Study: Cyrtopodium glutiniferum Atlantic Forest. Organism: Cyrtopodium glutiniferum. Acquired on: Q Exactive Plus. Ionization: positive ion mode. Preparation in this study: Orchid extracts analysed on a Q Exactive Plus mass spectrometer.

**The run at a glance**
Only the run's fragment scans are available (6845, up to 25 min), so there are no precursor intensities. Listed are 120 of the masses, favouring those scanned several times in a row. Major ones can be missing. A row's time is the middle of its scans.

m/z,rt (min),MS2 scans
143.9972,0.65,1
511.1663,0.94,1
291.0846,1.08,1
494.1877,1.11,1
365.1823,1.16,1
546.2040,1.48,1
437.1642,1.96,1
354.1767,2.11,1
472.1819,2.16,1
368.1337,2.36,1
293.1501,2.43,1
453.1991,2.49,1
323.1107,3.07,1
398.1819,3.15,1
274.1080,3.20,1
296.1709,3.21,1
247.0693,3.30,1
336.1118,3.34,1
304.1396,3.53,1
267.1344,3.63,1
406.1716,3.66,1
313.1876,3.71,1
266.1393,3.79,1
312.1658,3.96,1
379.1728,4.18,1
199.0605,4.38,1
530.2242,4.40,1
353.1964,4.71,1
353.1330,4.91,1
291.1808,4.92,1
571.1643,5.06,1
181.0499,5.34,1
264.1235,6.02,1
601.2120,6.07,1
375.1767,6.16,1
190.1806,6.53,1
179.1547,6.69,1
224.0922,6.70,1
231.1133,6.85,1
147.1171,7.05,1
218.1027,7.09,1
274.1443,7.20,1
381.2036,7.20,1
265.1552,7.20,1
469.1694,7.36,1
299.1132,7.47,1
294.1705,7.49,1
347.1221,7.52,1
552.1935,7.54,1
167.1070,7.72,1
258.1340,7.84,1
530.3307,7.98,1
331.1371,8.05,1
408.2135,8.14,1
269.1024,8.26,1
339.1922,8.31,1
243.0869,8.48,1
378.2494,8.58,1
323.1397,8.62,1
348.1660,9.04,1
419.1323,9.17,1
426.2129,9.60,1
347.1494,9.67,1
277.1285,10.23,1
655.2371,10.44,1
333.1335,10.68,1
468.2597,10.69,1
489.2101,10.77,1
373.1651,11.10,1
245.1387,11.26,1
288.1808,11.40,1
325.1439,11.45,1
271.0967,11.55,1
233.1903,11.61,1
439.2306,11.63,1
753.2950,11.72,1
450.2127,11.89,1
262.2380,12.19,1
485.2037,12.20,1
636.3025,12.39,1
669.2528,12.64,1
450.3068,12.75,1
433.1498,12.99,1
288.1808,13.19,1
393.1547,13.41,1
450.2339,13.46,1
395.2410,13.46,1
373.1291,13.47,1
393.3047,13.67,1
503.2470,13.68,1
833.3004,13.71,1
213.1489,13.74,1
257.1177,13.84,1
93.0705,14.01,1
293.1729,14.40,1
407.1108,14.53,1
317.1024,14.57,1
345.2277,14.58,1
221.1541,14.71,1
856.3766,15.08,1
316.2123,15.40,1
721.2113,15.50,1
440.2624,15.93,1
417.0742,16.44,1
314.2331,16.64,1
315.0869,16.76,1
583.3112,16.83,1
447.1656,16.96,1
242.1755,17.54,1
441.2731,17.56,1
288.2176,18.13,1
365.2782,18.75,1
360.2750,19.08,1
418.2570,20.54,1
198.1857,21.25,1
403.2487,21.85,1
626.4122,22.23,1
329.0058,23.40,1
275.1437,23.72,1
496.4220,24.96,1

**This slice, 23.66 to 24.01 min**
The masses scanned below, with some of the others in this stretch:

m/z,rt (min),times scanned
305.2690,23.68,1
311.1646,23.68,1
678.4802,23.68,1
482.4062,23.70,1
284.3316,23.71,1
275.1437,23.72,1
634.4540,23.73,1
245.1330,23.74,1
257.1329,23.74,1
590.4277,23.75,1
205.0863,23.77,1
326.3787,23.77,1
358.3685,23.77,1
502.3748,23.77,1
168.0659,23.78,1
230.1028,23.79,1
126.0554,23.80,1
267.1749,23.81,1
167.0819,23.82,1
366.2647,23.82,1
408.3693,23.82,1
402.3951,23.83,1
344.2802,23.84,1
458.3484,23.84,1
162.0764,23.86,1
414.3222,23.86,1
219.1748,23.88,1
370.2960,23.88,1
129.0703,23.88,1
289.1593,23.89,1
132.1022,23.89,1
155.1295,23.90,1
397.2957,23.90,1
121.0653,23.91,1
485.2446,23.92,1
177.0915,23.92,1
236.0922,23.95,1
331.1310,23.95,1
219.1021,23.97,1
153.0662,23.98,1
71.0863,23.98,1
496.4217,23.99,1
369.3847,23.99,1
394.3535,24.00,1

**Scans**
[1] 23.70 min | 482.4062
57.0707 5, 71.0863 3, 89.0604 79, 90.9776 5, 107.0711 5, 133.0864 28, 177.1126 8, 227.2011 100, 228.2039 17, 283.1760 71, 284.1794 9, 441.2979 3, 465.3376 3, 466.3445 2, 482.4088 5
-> Likely formula C25H52O7 ([M+NH4]+, ion C25H56NO7+). (p = 0.95).
Peak formulas, by exact mass:
- 482.4088 = C25H56NO7+ precursor
- 283.1760 = C12H27O7+
- 227.2011 = C14H27O2+
- 107.0711 = C4H11O3+
- 57.0707 = C4H9+
Candidates for C25H52O7 [M+NH4]+, with the chance of each:
- CCCCCCCCCCCCCOCCOCCOCCOCCOCCOCCO, p=46%
- CC(C)CCCCCCCCCCOCCOCCOCCOCCOCCOCCO, p=4%
- not listed, p=50%

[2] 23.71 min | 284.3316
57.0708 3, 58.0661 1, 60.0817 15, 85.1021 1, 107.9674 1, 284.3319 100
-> Likely formula C19H42N ([M]+, ion C19H42N+). (p = 0.99). Likely class: Organonitrogen compounds.
Peak formulas, by exact mass:
- 284.3319 = C19H42N+ precursor
- 85.1021 = C6H13+
- 60.0817 = C3H10N+
- 58.0661 = C3H8N+
- 57.0708 = C4H9+

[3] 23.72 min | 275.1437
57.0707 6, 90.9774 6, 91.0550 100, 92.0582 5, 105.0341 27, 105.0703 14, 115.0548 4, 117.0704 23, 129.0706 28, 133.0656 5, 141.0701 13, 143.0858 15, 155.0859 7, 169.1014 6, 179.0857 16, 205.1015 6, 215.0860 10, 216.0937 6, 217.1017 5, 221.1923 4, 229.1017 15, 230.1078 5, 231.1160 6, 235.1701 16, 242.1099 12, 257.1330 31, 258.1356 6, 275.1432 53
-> Composition C20H19O+; not identified further. (p = 1.00).
Peak formulas, by exact mass:
- 275.1432 = C20H19O+ precursor
- 257.1330 = C20H17+ loss of H2O
- 242.1099 = C19H14+•
- 229.1017 = C18H13+ loss of C2H6O
- 217.1017 = C17H13+ loss of C3H6O
- 215.0860 = C17H11+ loss of C3H8O
- 205.1015 = C16H13+ loss of C4H6O
- 179.0857 = C14H11+ loss of C6H8O
- 169.1014 = C13H13+
- 155.0859 = C12H11+
- 143.0858 = C11H11+
- 141.0701 = C11H9+
- 133.0656 = C9H9O+
- 129.0706 = C10H9+
- 117.0704 = C9H9+
- 115.0548 = C9H7+
- 105.0703 = C8H9+
- 105.0341 = C7H5O+
- 91.0550 = C7H7+
- 57.0707 = C4H9+

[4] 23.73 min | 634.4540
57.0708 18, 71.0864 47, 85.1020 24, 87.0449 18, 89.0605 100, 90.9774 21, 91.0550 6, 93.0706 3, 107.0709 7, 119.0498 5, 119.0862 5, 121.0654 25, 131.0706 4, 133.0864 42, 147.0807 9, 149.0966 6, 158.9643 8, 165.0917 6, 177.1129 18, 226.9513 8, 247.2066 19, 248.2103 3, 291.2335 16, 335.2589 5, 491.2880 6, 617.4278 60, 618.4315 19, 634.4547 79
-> [M+NH4]+, C33H60O10, CCCCCCCCCc1ccc(OCCOCCOCCOCCOCCOCCOCCOCCOCCO)cc1, Nonoxynol-9 [level 2] No standard was run, so an isomer is possible. Class: Benzenoids / Phenol ethers.
Peak formulas, by exact mass:
- 634.4547 = C33H64NO10+ precursor
- 617.4278 = C33H61O10+ loss of NH3
- 491.2880 = C24H43O10+
- 335.2589 = C21H35O3+
- 291.2335 = C19H31O2+
- 247.2066 = C17H27O+
- 177.1129 = C8H17O4+
- 165.0917 = C10H13O2+
- 149.0966 = C10H13O+
- 147.0807 = C10H11O+
- 133.0864 = C6H13O3+
- 131.0706 = C6H11O3+
- 121.0654 = C8H9O+
- 119.0862 = C9H11+
- 119.0498 = C8H7O+
- 107.0709 = C4H11O3+
- 93.0706 = C7H9+
- 91.0550 = C7H7+ benzyl/tropylium
- 89.0605 = C4H9O2+
- 87.0449 = C4H7O2+
- 85.1020 = C6H13+
- 71.0864 = C5H11+
- 57.0708 = C4H9+

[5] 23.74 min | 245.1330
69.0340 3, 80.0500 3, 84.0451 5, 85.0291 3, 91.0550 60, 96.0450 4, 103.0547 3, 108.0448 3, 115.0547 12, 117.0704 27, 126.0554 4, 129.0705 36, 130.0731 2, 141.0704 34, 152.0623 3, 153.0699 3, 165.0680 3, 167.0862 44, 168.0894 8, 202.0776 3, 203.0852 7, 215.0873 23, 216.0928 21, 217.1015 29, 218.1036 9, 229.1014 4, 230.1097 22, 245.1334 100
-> Composition C19H17+; not identified further. (p = 1.00).
Peak formulas, by exact mass:
- 245.1334 = C19H17+ precursor
- 230.1097 = C18H14+•
- 229.1014 = C18H13+ loss of CH4
- 217.1015 = C17H13+ loss of C2H4
- 215.0873 = C17H11+ loss of C2H6
- 167.0862 = C13H11+ loss of C6H6
- 153.0699 = C12H9+ loss of C7H8
- 141.0704 = C11H9+
- 129.0705 = C10H9+
- 117.0704 = C9H9+
- 115.0547 = C9H7+
- 103.0547 = C8H7+
- 91.0550 = C7H7+

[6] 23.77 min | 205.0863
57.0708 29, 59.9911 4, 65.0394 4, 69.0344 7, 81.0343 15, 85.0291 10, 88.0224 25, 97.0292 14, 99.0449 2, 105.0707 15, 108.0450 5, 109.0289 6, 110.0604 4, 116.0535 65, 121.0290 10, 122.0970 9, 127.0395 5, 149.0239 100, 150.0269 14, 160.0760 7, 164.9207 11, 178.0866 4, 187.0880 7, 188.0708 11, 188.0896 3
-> Composition C12H13O3+; not identified further. (p = 0.99).
Peak formulas, by exact mass:
- 149.0239 = C8H5O3+ loss of C4H8
- 127.0395 = C6H7O3+ loss of C6H6
- 121.0290 = C7H5O2+ loss of C5H8O
- 109.0289 = C6H5O2+ loss of C6H8O
- 105.0707 = C8H9+
- 97.0292 = C5H5O2+
- 85.0291 = C4H5O2+
- 81.0343 = C5H5O+
- 69.0344 = C4H5O+
- 65.0394 = C5H5+
- 57.0708 = C4H9+

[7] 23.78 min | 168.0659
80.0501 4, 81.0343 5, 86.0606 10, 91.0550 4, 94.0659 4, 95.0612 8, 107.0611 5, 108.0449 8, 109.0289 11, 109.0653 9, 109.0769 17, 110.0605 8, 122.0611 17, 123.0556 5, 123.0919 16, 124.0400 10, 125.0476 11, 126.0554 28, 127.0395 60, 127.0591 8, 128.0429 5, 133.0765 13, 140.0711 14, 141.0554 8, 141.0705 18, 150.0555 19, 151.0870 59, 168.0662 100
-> Composition C8H10NO3+; not identified further. (p = 1.00).
Peak formulas, by exact mass:
- 168.0662 = C8H10NO3+ precursor
- 150.0555 = C8H8NO2+ loss of H2O
- 141.0554 = C7H9O3+ loss of HCN
- 140.0711 = C7H10NO2+ loss of CO
- 127.0395 = C6H7O3+ loss of C2H3N
- 126.0554 = C6H8NO2+ loss of C2H2O
- 125.0476 = C6H7NO2+•
- 124.0400 = C6H6NO2+ loss of C2H4O
- 122.0611 = C7H8NO+ loss of CH2O2
- 110.0605 = C6H8NO+ loss of C2H2O2
- 109.0653 = C7H9O+ loss of CHNO2
- 109.0289 = C6H5O2+ loss of C2H5NO
- 108.0449 = C6H6NO+ loss of C2H4O2
- 94.0659 = C6H8N+ loss of C2H2O3
- 91.0550 = C7H7+ loss of CH3NO3
- 86.0606 = C4H8NO+ loss of C4H2O2
- 81.0343 = C5H5O+ loss of C3H5NO2
- 80.0501 = C5H6N+ loss of C3H4O3

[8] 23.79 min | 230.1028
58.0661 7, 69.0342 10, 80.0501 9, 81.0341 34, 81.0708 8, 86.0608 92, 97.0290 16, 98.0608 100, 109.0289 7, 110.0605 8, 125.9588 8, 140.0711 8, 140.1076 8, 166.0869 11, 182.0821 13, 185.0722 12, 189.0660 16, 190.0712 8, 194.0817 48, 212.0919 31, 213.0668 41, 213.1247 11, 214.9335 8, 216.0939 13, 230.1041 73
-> Composition C10H16NO5+; not identified further. (p = 0.99).
Peak formulas, by exact mass:
- 230.1041 = C10H16NO5+ precursor
- 194.0817 = C10H12NO3+ loss of 2 H2O
- 190.0712 = C7H12NO5+ loss of C3H4
- 182.0821 = C9H12NO3+ loss of CH4O2
- 166.0869 = C9H12NO2+ loss of CH2O2 + H2O
- 140.1076 = C8H14NO+ loss of C2H2O4
- 140.0711 = C7H10NO2+ loss of C3H6O3
- 110.0605 = C6H8NO+
- 109.0289 = C6H5O2+
- 98.0608 = C5H8NO+
- 97.0290 = C5H5O2+
- 86.0608 = C4H8NO+
- 81.0708 = C6H9+
- 81.0341 = C5H5O+
- 80.0501 = C5H6N+
- 69.0342 = C4H5O+
- 58.0661 = C3H8N+

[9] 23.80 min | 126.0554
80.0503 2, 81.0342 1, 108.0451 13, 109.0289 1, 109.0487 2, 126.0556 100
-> Composition C6H8NO2+; not identified further. (p = 1.00).
Peak formulas, by exact mass:
- 126.0556 = C6H8NO2+ precursor
- 109.0289 = C6H5O2+ loss of NH3
- 108.0451 = C6H6NO+ loss of H2O
- 81.0342 = C5H5O+ loss of CH3NO
- 80.0503 = C5H6N+ loss of CH2O2

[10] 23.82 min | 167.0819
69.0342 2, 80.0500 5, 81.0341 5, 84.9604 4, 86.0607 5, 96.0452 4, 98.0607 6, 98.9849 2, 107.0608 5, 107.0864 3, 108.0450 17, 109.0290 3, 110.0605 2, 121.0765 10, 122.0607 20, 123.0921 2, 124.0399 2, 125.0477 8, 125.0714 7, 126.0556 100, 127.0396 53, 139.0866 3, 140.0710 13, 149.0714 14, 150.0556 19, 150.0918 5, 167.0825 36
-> Composition C8H11N2O2+; not identified further. (p = 1.00).
Peak formulas, by exact mass:
- 167.0825 = C8H11N2O2+ precursor
- 150.0556 = C8H8NO2+ loss of NH3
- 149.0714 = C8H9N2O+ loss of H2O
- 140.0710 = C7H10NO2+ loss of HCN
- 126.0556 = C6H8NO2+ loss of C2H3N
- 125.0714 = C6H9N2O+ loss of C2H2O
- 122.0607 = C7H8NO+ loss of CH3NO
- 121.0765 = C7H9N2+ loss of CH2O2
- 108.0450 = C6H6NO+ loss of C2H5NO
- 107.0608 = C6H7N2+ loss of C2H4O2
- 98.0607 = C5H8NO+ loss of C3H3NO
- 96.0452 = C5H6NO+ loss of C3H5NO
- 86.0607 = C4H8NO+ loss of C4H3NO
- 81.0341 = C5H5O+ loss of C3H6N2O
- 80.0500 = C5H6N+ loss of C3H5NO2

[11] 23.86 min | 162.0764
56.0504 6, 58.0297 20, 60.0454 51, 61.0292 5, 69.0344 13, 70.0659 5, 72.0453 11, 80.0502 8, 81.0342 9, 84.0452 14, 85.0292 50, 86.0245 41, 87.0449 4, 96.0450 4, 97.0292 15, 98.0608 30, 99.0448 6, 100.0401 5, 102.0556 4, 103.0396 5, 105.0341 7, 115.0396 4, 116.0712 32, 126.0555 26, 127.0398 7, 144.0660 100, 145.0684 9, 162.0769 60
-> Composition C6H12NO4+; not identified further. (p = 1.00).
Peak formulas, by exact mass:
- 162.0769 = C6H12NO4+ precursor
- 144.0660 = C6H10NO3+ loss of H2O
- 127.0398 = C6H7O3+ loss of H2O + NH3
- 126.0555 = C6H8NO2+ loss of 2 H2O
- 116.0712 = C5H10NO2+ loss of CH2O2
- 115.0396 = C5H7O3+ loss of CH5NO
- 103.0396 = C4H7O3+ loss of C2H5NO
- 102.0556 = C4H8NO2+ loss of C2H4O2
- 100.0401 = C4H6NO2+ loss of C2H6O2
- 99.0448 = C5H7O2+ loss of CH5NO2
- 98.0608 = C5H8NO+ loss of CH2O2 + H2O
- 97.0292 = C5H5O2+
- 96.0450 = C5H6NO+
- 86.0245 = C3H4NO2+ loss of C3H8O2
- 85.0292 = C4H5O2+ loss of C2H7NO2
- 84.0452 = C4H6NO+ loss of C2H6O3
- 81.0342 = C5H5O+
- 80.0502 = C5H6N+
- 72.0453 = C3H6NO+ loss of C3H6O3
- 70.0659 = C4H8N+ loss of C2H4O4
- 69.0344 = C4H5O+ loss of C2H7NO3
- 61.0292 = C2H5O2+
- 60.0454 = C2H6NO+
- 58.0297 = C2H4NO+
- 56.0504 = C3H6N+
Candidates, with the chance of each:
- 2-amino-3,4,5,6-tetrahydroxyhexanal, NC(C=O)C(O)C(O)C(O)CO as [M+H-H2O]+, p=11%
- Glucosamine, NC1C(O)OC(CO)C(O)C1O as [M+H-H2O]+, p=5%
- 3-amino-2,3-dideoxy-scyllo-inosose, NC1CC(=O)C(O)C(O)C1O as [M+H]+, p=3%
- not listed, p=81%

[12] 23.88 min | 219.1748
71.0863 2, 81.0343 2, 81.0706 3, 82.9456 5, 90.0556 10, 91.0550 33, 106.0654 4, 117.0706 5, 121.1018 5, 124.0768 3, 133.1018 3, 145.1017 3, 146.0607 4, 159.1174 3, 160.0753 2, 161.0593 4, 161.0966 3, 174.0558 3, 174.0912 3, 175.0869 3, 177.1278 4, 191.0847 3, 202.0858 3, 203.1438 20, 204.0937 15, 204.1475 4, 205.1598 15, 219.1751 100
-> Composition C15H23O+; not identified further. (p = 1.00).
Peak formulas, by exact mass:
- 219.1751 = C15H23O+ precursor
- 205.1598 = C14H21O+ loss of CH2
- 203.1438 = C14H19O+ loss of CH4
- 177.1278 = C12H17O+ loss of C3H6
- 161.0966 = C11H13O+ loss of C4H10
- 159.1174 = C12H15+ loss of C3H8O
- 145.1017 = C11H13+ loss of C4H10O
- 133.1018 = C10H13+ loss of C5H10O
- 121.1018 = C9H13+ loss of C6H10O
- 117.0706 = C9H9+
- 91.0550 = C7H7+
- 81.0706 = C6H9+
- 81.0343 = C5H5O+
- 71.0863 = C5H11+
Candidates for C15H24O2 [M+H-H2O]+, with the chance of each:
- 3,5-Di-tert-butyl-4-hydroxybenzyl alcohol, CC(C)(C)c1cc(CO)cc(C(C)(C)C)c1O, p=6%
- 2,6-di-tert-butyl-4-methoxyphenol, COc1cc(C(C)(C)C)c(O)c(C(C)(C)C)c1, p=5%
- not listed, p=89%

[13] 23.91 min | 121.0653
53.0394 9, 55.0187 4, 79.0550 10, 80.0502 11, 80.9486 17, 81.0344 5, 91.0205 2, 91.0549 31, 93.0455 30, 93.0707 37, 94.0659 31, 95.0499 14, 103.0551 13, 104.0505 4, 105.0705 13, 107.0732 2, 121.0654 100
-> Composition C8H9O+; not identified further. (p = 1.00).
Peak formulas, by exact mass:
- 121.0654 = C8H9O+ precursor
- 103.0551 = C8H7+ loss of H2O
- 95.0499 = C6H7O+ loss of C2H2
- 93.0707 = C7H9+ loss of CO
- 91.0549 = C7H7+ loss of CH2O
- 81.0344 = C5H5O+ loss of C3H4
- 79.0550 = C6H7+ loss of C2H2O
- 55.0187 = C3H3O+ loss of C5H6
- 53.0394 = C4H5+ loss of C4H4O

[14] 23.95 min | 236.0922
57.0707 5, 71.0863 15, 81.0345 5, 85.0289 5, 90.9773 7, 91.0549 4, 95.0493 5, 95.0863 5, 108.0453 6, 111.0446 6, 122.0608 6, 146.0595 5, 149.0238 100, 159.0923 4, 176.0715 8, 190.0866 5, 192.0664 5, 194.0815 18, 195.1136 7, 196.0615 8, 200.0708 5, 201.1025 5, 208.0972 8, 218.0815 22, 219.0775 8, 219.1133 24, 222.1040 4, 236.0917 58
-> Composition C12H14NO4+; not identified further. (p = 1.00).
Peak formulas, by exact mass:
- 236.0917 = C12H14NO4+ precursor
- 218.0815 = C12H12NO3+ loss of H2O
- 208.0972 = C11H14NO3+ loss of CO
- 200.0708 = C12H10NO2+ loss of 2 H2O
- 196.0615 = C9H10NO4+ loss of C3H4
- 194.0815 = C10H12NO3+ loss of C2H2O
- 192.0664 = C10H10NO3+ loss of C2H4O
- 190.0866 = C11H12NO2+ loss of CH2O2
- 176.0715 = C10H10NO2+ loss of C2H4O2
- 149.0238 = C8H5O3+ loss of C4H9NO
- 122.0608 = C7H8NO+
- 111.0446 = C6H7O2+
- 108.0453 = C6H6NO+
- 95.0863 = C7H11+
- 95.0493 = C6H7O+
- 91.0549 = C7H7+
- 85.0289 = C4H5O2+
- 81.0345 = C5H5O+
- 57.0707 = C4H9+
Candidates for C12H13NO4 [M+H]+, with the chance of each:
- O=Cc1ccc(CO)n1Cc1ccc(CO)o1, p=13%
- not listed, p=87%

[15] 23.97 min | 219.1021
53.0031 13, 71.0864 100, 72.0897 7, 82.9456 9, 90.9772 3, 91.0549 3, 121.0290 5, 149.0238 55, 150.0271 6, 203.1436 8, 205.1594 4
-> Composition C13H15O3+; not identified further. (p = 1.00). Likely class: Benzene and substituted derivatives.
Peak formulas, by exact mass:
- 149.0238 = C8H5O3+ loss of C5H10
- 121.0290 = C7H5O2+ loss of C6H10O
- 71.0864 = C5H11+
- 53.0031 = C3HO+

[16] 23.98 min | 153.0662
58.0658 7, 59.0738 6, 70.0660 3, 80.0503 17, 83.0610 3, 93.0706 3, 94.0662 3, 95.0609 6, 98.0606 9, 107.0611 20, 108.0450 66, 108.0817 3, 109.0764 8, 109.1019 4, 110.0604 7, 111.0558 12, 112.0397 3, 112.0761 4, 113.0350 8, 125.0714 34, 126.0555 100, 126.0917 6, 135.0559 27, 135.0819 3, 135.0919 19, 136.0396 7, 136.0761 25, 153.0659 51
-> Composition C7H9N2O2+; not identified further. (p = 0.99).
Peak formulas, by exact mass:
- 153.0659 = C7H9N2O2+ precursor
- 136.0396 = C7H6NO2+ loss of NH3
- 135.0559 = C7H7N2O+ loss of H2O
- 126.0555 = C6H8NO2+ loss of HCN
- 125.0714 = C6H9N2O+ loss of CO
- 113.0350 = C4H5N2O2+ loss of C3H4
- 111.0558 = C5H7N2O+ loss of C2H2O
- 110.0604 = C6H8NO+ loss of HNCO
- 109.0764 = C6H9N2+ loss of CO2
- 108.0450 = C6H6NO+ loss of CH3NO
- 107.0611 = C6H7N2+ loss of CH2O2
- 98.0606 = C5H8NO+ loss of C2HNO
- 95.0609 = C5H7N2+ loss of C2H2O2
- 80.0503 = C5H6N+ loss of C2H3NO2

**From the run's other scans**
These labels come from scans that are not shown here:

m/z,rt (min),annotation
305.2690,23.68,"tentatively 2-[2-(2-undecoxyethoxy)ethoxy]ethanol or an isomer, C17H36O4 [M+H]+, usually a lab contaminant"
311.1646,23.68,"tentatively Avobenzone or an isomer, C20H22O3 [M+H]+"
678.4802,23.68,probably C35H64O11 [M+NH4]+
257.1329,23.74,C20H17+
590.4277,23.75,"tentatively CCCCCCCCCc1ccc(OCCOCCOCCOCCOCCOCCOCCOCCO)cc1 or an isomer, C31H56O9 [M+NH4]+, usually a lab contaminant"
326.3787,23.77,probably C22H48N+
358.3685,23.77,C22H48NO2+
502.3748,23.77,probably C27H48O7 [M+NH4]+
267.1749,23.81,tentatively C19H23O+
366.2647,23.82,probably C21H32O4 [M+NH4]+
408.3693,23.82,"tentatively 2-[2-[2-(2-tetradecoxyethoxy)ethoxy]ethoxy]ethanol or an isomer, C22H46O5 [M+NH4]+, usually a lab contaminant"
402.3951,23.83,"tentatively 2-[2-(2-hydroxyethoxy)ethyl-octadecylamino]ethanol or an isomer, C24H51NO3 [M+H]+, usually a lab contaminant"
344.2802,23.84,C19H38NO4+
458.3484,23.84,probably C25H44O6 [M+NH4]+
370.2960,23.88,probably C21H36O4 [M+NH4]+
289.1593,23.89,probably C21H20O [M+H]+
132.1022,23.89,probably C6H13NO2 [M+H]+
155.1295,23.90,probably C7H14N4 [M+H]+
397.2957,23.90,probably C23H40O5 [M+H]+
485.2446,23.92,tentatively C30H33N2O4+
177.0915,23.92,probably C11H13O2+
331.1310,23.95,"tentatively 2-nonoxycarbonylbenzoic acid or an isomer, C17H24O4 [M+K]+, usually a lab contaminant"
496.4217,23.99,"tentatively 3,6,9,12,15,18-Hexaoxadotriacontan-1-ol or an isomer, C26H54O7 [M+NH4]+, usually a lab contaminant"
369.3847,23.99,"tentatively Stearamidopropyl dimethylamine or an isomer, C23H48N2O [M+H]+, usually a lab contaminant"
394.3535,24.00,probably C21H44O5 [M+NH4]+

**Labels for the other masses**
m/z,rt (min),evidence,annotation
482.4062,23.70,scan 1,probably C25H52O7 [M+NH4]+
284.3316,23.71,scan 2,probably C19H42N [M]+
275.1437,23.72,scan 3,C20H19O+
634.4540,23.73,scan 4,"putatively Nonoxynol-9, C33H60O10 [M+NH4]+, usually a lab contaminant"
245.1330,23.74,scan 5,C19H17+
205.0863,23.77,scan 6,C12H13O3+
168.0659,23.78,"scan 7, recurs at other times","C8H10NO3+ (perhaps background, or a peak's tail)"
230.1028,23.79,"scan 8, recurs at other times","C10H16NO5+ (perhaps background, or a peak's tail)"
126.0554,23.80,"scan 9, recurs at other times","C6H8NO2+ (perhaps background, or a peak's tail)"
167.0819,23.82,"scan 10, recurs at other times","C8H11N2O2+ (perhaps background, or a peak's tail)"
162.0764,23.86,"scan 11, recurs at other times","C6H12NO4+ (perhaps background, or a peak's tail)"
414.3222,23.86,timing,probably [M+NH4]+ of the molecule that gives 397.2957 (C23H40O5)
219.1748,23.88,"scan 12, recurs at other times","C15H23O+ (perhaps background, or a peak's tail)"
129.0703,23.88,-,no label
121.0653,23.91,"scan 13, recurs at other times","C8H9O+ (perhaps background, or a peak's tail)"
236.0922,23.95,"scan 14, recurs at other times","C12H14NO4+ (perhaps background, or a peak's tail)"
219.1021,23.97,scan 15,C13H15O3+
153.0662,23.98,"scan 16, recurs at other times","C7H9N2O2+ (perhaps background, or a peak's tail)"
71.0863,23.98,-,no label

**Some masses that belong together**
- At 23.90 min, 2 masses probably come from one molecule, C23H40O5: 397.2957 [M+H]+ and 414.3222 [M+NH4]+.